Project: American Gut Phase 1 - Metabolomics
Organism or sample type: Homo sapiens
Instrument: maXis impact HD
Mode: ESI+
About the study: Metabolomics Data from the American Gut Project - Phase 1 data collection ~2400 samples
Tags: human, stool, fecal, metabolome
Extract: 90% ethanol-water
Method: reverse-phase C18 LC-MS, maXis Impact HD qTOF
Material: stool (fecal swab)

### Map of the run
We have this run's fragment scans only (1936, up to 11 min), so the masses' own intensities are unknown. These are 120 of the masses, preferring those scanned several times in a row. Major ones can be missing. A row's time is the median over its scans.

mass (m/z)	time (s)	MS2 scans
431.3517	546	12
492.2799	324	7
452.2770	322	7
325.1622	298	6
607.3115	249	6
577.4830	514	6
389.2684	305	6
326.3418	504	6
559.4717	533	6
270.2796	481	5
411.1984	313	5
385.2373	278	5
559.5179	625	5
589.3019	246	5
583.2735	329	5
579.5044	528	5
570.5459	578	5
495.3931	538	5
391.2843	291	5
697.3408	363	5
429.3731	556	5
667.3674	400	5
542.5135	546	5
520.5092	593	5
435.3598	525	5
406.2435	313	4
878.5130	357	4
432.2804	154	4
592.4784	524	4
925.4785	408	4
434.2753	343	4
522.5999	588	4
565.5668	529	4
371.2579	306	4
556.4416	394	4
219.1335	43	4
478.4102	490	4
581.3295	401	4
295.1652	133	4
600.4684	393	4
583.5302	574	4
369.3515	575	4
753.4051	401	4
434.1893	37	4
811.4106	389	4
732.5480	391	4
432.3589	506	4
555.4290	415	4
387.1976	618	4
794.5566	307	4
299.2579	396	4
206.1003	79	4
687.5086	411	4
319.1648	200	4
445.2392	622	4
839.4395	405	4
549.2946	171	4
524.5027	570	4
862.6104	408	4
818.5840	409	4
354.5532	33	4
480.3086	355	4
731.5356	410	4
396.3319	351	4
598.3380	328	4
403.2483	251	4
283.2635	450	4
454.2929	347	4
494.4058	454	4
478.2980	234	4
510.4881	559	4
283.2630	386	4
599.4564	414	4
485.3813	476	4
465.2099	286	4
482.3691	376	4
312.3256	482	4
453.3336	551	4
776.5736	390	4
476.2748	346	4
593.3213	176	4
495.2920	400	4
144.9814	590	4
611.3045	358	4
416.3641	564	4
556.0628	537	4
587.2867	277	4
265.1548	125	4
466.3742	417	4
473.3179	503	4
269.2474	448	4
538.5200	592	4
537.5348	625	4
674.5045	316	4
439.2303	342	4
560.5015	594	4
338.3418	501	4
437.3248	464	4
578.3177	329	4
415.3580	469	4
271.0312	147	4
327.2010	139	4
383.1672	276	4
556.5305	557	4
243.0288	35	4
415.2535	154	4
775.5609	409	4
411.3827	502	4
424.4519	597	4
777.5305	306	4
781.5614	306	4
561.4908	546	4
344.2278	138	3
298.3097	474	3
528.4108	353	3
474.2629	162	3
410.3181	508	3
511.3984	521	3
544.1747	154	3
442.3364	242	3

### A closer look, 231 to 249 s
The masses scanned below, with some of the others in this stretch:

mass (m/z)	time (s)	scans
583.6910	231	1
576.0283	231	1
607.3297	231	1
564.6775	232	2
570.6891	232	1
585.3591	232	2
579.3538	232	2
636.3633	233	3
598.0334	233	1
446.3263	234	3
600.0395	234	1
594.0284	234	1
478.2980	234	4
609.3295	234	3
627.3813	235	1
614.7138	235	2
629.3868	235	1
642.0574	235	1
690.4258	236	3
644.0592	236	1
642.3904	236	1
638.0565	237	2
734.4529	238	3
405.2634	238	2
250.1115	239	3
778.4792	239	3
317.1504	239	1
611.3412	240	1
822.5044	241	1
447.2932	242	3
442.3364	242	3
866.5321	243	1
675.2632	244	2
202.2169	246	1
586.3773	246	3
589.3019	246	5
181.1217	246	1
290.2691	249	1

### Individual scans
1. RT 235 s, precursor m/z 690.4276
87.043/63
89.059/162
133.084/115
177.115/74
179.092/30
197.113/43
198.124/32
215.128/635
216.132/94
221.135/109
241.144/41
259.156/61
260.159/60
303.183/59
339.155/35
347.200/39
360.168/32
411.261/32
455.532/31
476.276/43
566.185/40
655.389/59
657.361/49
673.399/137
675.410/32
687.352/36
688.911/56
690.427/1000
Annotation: Likely formula C31H60O15 ([M+NH4]+, ion C31H64NO15+).
Ranked candidates for C31H60O15 [M+NH4]+:
- O=C(O)CCCCCCCC(=O)OCCOCCOCCOCCOCCOCCOCCOCCOCCOCCOCCO (in silico) (0.19)
- other (0.81)
Assigned peaks:
- 87.043 = C4H7O2+
- 89.059 = C4H9O2+
- 179.092 = C7H15O5+
- 215.128 = C11H19O4+
- 241.144 = C13H21O4+
- 347.200 = C24H27O2+
- 411.261 = C19H39O9+
- 655.389 = C31H59O14+
- 673.399 = C31H61O15+
- 690.427 = precursor

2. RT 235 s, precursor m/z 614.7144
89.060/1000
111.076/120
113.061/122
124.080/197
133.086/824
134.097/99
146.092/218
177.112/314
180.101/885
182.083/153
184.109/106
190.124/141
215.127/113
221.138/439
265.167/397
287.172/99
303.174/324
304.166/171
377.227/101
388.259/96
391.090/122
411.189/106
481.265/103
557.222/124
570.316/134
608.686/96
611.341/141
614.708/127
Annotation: Low-mass fragments fit 146.092 C5H12N3O2+, 134.097 C9H12N+, 89.060 C4H9O2+. Possible markers: 89.060 (polyethylene glycol unit).

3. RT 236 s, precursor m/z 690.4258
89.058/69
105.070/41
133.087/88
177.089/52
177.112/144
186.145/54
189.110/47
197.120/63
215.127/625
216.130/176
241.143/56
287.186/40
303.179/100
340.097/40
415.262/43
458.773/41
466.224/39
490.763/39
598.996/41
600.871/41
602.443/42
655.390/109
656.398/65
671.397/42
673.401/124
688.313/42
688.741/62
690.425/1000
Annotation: Likely formula C31H60O15 ([M+NH4]+, ion C31H64NO15+). A better scan would help confirm this.
Ranked candidates for C31H60O15 [M+NH4]+:
- O=C(O)CCCCCCCC(=O)OCCOCCOCCOCCOCCOCCOCCOCCOCCOCCOCCO (in silico) (0.16)
- other (0.84)
Assigned peaks:
- 105.070 = C8H9+
- 197.120 = C14H15N+•
- 215.127 = C11H19O4+
- 241.143 = C13H21O4+
- 287.186 = C15H27O5+
- 303.179 = C15H27O6+
- 655.390 = C31H59O14+
- 673.401 = C31H61O15+
- 690.425 = precursor

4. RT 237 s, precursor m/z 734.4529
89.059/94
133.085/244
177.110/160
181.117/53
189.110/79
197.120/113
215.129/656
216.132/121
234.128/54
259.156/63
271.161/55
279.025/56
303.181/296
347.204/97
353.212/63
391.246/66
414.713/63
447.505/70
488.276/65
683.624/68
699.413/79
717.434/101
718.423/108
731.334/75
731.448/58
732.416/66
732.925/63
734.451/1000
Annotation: Likely formula C33H64O16 ([M+NH4]+, ion C33H68NO16+). A better scan would help confirm this.
Ranked candidates for C33H64O16 [M+NH4]+:
- O=C(O)CCCCCCCC(=O)OCCOCCOCCOCCOCCOCCOCCOCCOCCOCCOCCOCCO (in silico) (0.16)
- other (0.84)
Assigned peaks:
- 89.059 = C4H9O2+
- 197.120 = C14H15N+•
- 215.129 = C11H19O4+
- 234.128 = C17H16N+
- 303.181 = C15H27O6+
- 347.204 = C17H31O7+
- 353.212 = C23H29O3+
- 391.246 = C23H35O5+
- 699.413 = C33H63O15+
- 718.423 = C32H64NO16+
- 734.451 = precursor

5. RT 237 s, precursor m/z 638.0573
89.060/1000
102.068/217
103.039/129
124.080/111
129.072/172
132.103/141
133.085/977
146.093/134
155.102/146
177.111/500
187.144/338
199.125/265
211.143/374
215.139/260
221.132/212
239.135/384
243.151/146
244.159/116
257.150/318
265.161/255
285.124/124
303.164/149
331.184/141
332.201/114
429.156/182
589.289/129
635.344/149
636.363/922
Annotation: Low-mass fragments fit 132.103 C6H14NO2+, 103.039 C4H7O3+, 89.060 C4H9O2+. Possible markers: 89.060 (polyethylene glycol unit).

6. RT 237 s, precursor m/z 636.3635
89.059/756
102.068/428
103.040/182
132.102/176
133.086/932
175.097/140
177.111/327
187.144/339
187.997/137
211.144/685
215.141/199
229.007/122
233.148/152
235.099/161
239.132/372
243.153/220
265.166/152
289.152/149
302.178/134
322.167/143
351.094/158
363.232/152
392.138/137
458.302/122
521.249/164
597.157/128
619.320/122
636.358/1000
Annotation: Low-mass fragments fit 103.040 C4H7O3+, 89.059 C4H9O2+. Possible markers: 89.059 (polyethylene glycol unit).

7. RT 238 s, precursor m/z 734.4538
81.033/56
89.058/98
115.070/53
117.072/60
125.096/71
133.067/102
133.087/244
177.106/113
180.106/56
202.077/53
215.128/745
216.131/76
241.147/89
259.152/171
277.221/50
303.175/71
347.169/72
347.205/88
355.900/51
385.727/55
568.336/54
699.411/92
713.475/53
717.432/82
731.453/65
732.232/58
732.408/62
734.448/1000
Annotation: Composition C33H68NO16+; not identified further. A better scan would help confirm this.
Assigned peaks:
- 81.033 = C5H5O+
- 125.096 = C8H13O+
- 215.128 = C11H19O4+
- 259.152 = C13H23O5+
- 303.175 = C22H23O+
- 347.169 = C16H27O8+
- 347.205 = C17H31O7+
- 699.411 = C33H63O15+
- 734.448 = precursor

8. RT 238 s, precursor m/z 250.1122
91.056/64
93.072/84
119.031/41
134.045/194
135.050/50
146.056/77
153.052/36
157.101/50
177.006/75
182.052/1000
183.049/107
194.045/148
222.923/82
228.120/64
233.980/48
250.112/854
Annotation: Composition C11H16N5S+; not identified further. A better scan would help confirm this. Some main peaks are unassigned, so the spectrum may be mixed.

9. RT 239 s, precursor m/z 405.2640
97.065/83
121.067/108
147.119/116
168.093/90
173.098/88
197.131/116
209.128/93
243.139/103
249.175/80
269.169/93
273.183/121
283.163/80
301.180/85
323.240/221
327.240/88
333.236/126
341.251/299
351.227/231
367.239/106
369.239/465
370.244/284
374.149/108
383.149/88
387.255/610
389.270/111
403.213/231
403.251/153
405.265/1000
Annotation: Composition C24H37O5+; not identified further.

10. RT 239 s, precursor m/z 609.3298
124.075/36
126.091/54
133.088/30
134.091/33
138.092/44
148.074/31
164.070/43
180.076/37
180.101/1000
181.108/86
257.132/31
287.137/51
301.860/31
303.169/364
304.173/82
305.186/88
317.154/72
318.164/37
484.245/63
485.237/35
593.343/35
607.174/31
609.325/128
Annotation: Likely formula C33H44N4O7 ([M+H]+, ion C33H45N4O7+). Class: Tetrapyrroles and derivatives.
Assigned peaks:
- 126.091 = C7H12NO+
- 138.092 = C8H12NO+
- 164.070 = C9H10NO2+
- 180.101 = C10H14NO2+
- 181.108 = C8H13N4O+
- 287.137 = C16H19N2O3+
- 303.169 = C17H23N2O3+
- 305.186 = C17H25N2O3+
- 317.154 = C22H21O2+
- 609.325 = precursor

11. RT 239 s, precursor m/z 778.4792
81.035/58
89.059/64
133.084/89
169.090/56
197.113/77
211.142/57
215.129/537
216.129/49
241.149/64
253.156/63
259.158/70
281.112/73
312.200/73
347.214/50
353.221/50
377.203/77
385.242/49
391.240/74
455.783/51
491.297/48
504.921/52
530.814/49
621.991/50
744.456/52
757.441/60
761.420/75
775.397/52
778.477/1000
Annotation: Composition C35H72NO17+; not identified further. A better scan would help confirm this.
Assigned peaks:
- 89.059 = C4H9O2+
- 215.129 = C14H17NO+•
- 259.158 = C16H21NO2+•
- 312.200 = C13H30NO7+
- 385.242 = C17H37O9+
- 391.240 = C30H31+
- 778.477 = precursor

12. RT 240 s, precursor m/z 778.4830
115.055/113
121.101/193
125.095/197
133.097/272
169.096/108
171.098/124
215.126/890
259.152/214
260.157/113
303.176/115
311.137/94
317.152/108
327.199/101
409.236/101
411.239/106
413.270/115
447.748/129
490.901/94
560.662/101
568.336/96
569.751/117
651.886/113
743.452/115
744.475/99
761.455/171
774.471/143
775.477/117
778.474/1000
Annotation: Best ion formula, uncertain: C35H72NO17+. A better scan would help confirm this.

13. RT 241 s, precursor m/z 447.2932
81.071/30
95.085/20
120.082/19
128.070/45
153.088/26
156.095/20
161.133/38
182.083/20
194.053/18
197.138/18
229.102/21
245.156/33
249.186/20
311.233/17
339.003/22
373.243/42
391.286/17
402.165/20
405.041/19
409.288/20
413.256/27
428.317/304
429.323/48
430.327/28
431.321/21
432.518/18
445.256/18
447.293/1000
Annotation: Best ion formula, uncertain: C21H44NaO8+. This ion alone may not settle the call.

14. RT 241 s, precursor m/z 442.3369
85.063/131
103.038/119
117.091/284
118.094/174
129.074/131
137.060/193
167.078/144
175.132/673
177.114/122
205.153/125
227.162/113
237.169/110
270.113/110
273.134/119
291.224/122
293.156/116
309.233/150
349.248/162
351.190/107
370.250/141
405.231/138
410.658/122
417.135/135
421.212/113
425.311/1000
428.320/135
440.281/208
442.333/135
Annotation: Best ion formula, uncertain: C21H48NO8+. A better scan would help confirm this.

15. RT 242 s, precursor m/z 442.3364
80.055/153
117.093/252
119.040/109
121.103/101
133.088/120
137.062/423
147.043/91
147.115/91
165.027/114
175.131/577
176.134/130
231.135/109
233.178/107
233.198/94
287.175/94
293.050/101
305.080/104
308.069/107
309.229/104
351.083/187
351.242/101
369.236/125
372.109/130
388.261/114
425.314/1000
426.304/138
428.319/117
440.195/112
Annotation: Best ion formula, uncertain: C21H48NO8+. A better scan would help confirm this. Some main peaks are unassigned, so the spectrum may be mixed.

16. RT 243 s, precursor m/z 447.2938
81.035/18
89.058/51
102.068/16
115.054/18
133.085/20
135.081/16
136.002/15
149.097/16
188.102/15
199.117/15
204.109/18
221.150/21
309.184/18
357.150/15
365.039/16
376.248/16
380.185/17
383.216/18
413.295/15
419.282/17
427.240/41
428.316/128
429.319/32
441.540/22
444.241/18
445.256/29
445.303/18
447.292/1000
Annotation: Best ion formula, uncertain: C21H44NaO8+. This ion alone may not settle the call.

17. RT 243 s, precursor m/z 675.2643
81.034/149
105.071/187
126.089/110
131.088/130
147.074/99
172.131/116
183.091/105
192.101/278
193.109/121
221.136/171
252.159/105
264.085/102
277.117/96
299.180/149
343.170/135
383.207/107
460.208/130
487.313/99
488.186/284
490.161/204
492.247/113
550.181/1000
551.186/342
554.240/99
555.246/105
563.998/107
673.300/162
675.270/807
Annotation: Low-mass fragments fit 81.034 C5H5O+.

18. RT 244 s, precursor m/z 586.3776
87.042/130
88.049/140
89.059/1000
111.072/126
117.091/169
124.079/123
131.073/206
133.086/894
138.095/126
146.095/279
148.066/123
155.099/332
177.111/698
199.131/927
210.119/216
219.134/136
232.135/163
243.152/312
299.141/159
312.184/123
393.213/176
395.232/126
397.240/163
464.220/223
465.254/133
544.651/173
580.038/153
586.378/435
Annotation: Best ion formula, uncertain: C27H56NO12+. A better scan would help confirm this.

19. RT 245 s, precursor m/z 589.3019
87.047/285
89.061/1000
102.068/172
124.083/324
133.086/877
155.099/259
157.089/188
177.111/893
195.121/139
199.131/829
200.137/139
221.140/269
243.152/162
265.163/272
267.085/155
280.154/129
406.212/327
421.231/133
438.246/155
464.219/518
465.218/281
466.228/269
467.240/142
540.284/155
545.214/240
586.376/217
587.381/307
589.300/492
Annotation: Likely formula C33H40N4O6 ([M+H]+, ion C33H41N4O6+). A better scan would help confirm this.
Assigned peaks:
- 157.089 = C11H11N+•
- 265.163 = C12H25O6+
- 267.085 = C13H15O6+
- 280.154 = C15H22NO4+
- 406.212 = C24H28N3O3+
- 421.231 = C22H33N2O6+
- 438.246 = C21H34N4O6+•
- 465.218 = C30H29N2O3+
- 467.240 = C28H35O6+
- 589.300 = precursor

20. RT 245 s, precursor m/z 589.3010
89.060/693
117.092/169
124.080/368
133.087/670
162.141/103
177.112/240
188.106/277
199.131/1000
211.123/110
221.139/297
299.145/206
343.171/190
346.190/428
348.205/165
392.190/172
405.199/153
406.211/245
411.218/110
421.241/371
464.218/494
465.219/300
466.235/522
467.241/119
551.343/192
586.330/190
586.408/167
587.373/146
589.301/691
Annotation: Best ion formula, uncertain: C33H41N4O6+. Class: Tetrapyrroles and derivatives.
Ranked candidates for C33H40N4O6 [M+H]+:
- C=CC1=C(C)C(CC2=NC(=Cc3[nH]c(CC4NC(=O)C(C)=C4CC)c(C)c3CCC(=O)O)C(CCC(=O)O)=C2C)NC1=O (0.38)
- other (0.62)
Assigned peaks:
- 117.092 = C6H13O2+
- 162.141 = C12H18+•
- 188.106 = C12H14NO+
- 211.123 = C14H15N2+
- 343.171 = C15H25N3O6+•
- 346.190 = C22H24N3O+
- 348.205 = C22H26N3O+
- 405.199 = C21H29N2O6+
- 406.211 = C24H28N3O3+
- 421.241 = C30H31NO+•
- 464.218 = C26H30N3O5+
- 465.219 = C30H29N2O3+
- 589.301 = precursor

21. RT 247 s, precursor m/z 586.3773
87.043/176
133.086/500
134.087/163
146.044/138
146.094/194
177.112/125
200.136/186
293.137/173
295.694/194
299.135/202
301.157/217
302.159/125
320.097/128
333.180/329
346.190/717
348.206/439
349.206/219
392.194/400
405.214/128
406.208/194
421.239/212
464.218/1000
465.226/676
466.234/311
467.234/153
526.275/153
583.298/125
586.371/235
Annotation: Best ion formula, uncertain: C27H56NO12+. A better scan would help confirm this.

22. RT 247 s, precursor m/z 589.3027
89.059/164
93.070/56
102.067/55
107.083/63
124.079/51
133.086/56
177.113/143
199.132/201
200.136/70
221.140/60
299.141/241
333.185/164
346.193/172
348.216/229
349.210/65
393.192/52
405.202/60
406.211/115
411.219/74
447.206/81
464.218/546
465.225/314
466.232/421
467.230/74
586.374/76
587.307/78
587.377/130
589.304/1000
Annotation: Likely formula C33H40N4O6 ([M+H]+, ion C33H41N4O6+). A better scan would help confirm this.
Assigned peaks:
- 93.070 = C7H9+
- 199.132 = C11H19O3+
- 333.185 = C23H25O2+
- 348.216 = C20H30NO4+
- 349.210 = C19H29N2O4+
- 393.192 = C22H25N4O3+
- 405.202 = C21H29N2O6+
- 406.211 = C24H28N3O3+
- 411.219 = C26H27N4O+
- 447.206 = C30H27N2O2+
- 464.218 = C26H30N3O5+
- 465.225 = C28H33O6+
- 466.232 = C26H32N3O5+
- 589.304 = precursor

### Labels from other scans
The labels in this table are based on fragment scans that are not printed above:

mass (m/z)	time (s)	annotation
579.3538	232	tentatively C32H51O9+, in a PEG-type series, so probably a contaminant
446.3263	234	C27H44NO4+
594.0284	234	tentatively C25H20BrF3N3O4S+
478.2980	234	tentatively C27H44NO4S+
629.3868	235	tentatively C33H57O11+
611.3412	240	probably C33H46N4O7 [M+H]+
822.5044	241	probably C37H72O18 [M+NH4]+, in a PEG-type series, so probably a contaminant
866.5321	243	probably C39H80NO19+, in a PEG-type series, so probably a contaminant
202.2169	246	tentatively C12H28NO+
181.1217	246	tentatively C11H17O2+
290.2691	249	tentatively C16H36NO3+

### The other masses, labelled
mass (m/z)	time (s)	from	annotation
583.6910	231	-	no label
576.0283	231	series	probably a PEG-type polymer or detergent, one of a series with steps of C2H4O
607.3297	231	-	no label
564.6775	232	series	probably a PEG-type polymer or detergent, one of a series with steps of C2H4O
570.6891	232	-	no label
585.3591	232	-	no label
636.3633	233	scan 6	no label
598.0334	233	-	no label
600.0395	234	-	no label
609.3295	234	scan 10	probably C33H44N4O7 [M+H]+
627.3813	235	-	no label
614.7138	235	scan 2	no label
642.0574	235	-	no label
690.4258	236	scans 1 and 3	probably C31H60O15 [M+NH4]+, in a PEG-type series, so probably a contaminant
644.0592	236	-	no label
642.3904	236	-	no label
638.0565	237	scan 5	no label
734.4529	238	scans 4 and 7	probably C33H64O16 [M+NH4]+, in a PEG-type series, so probably a contaminant
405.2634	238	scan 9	probably C24H37O5+
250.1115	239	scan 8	probably C11H16N5S+ (the spectrum may be mixed)
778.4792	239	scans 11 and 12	probably C35H72NO17+, in a PEG-type series, so probably a contaminant
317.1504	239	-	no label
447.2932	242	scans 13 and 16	tentatively C21H44NaO8+
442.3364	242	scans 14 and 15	tentatively C21H48NO8+
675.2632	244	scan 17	no label
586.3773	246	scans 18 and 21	tentatively C27H56NO12+
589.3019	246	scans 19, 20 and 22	probably C33H40N4O6 [M+H]+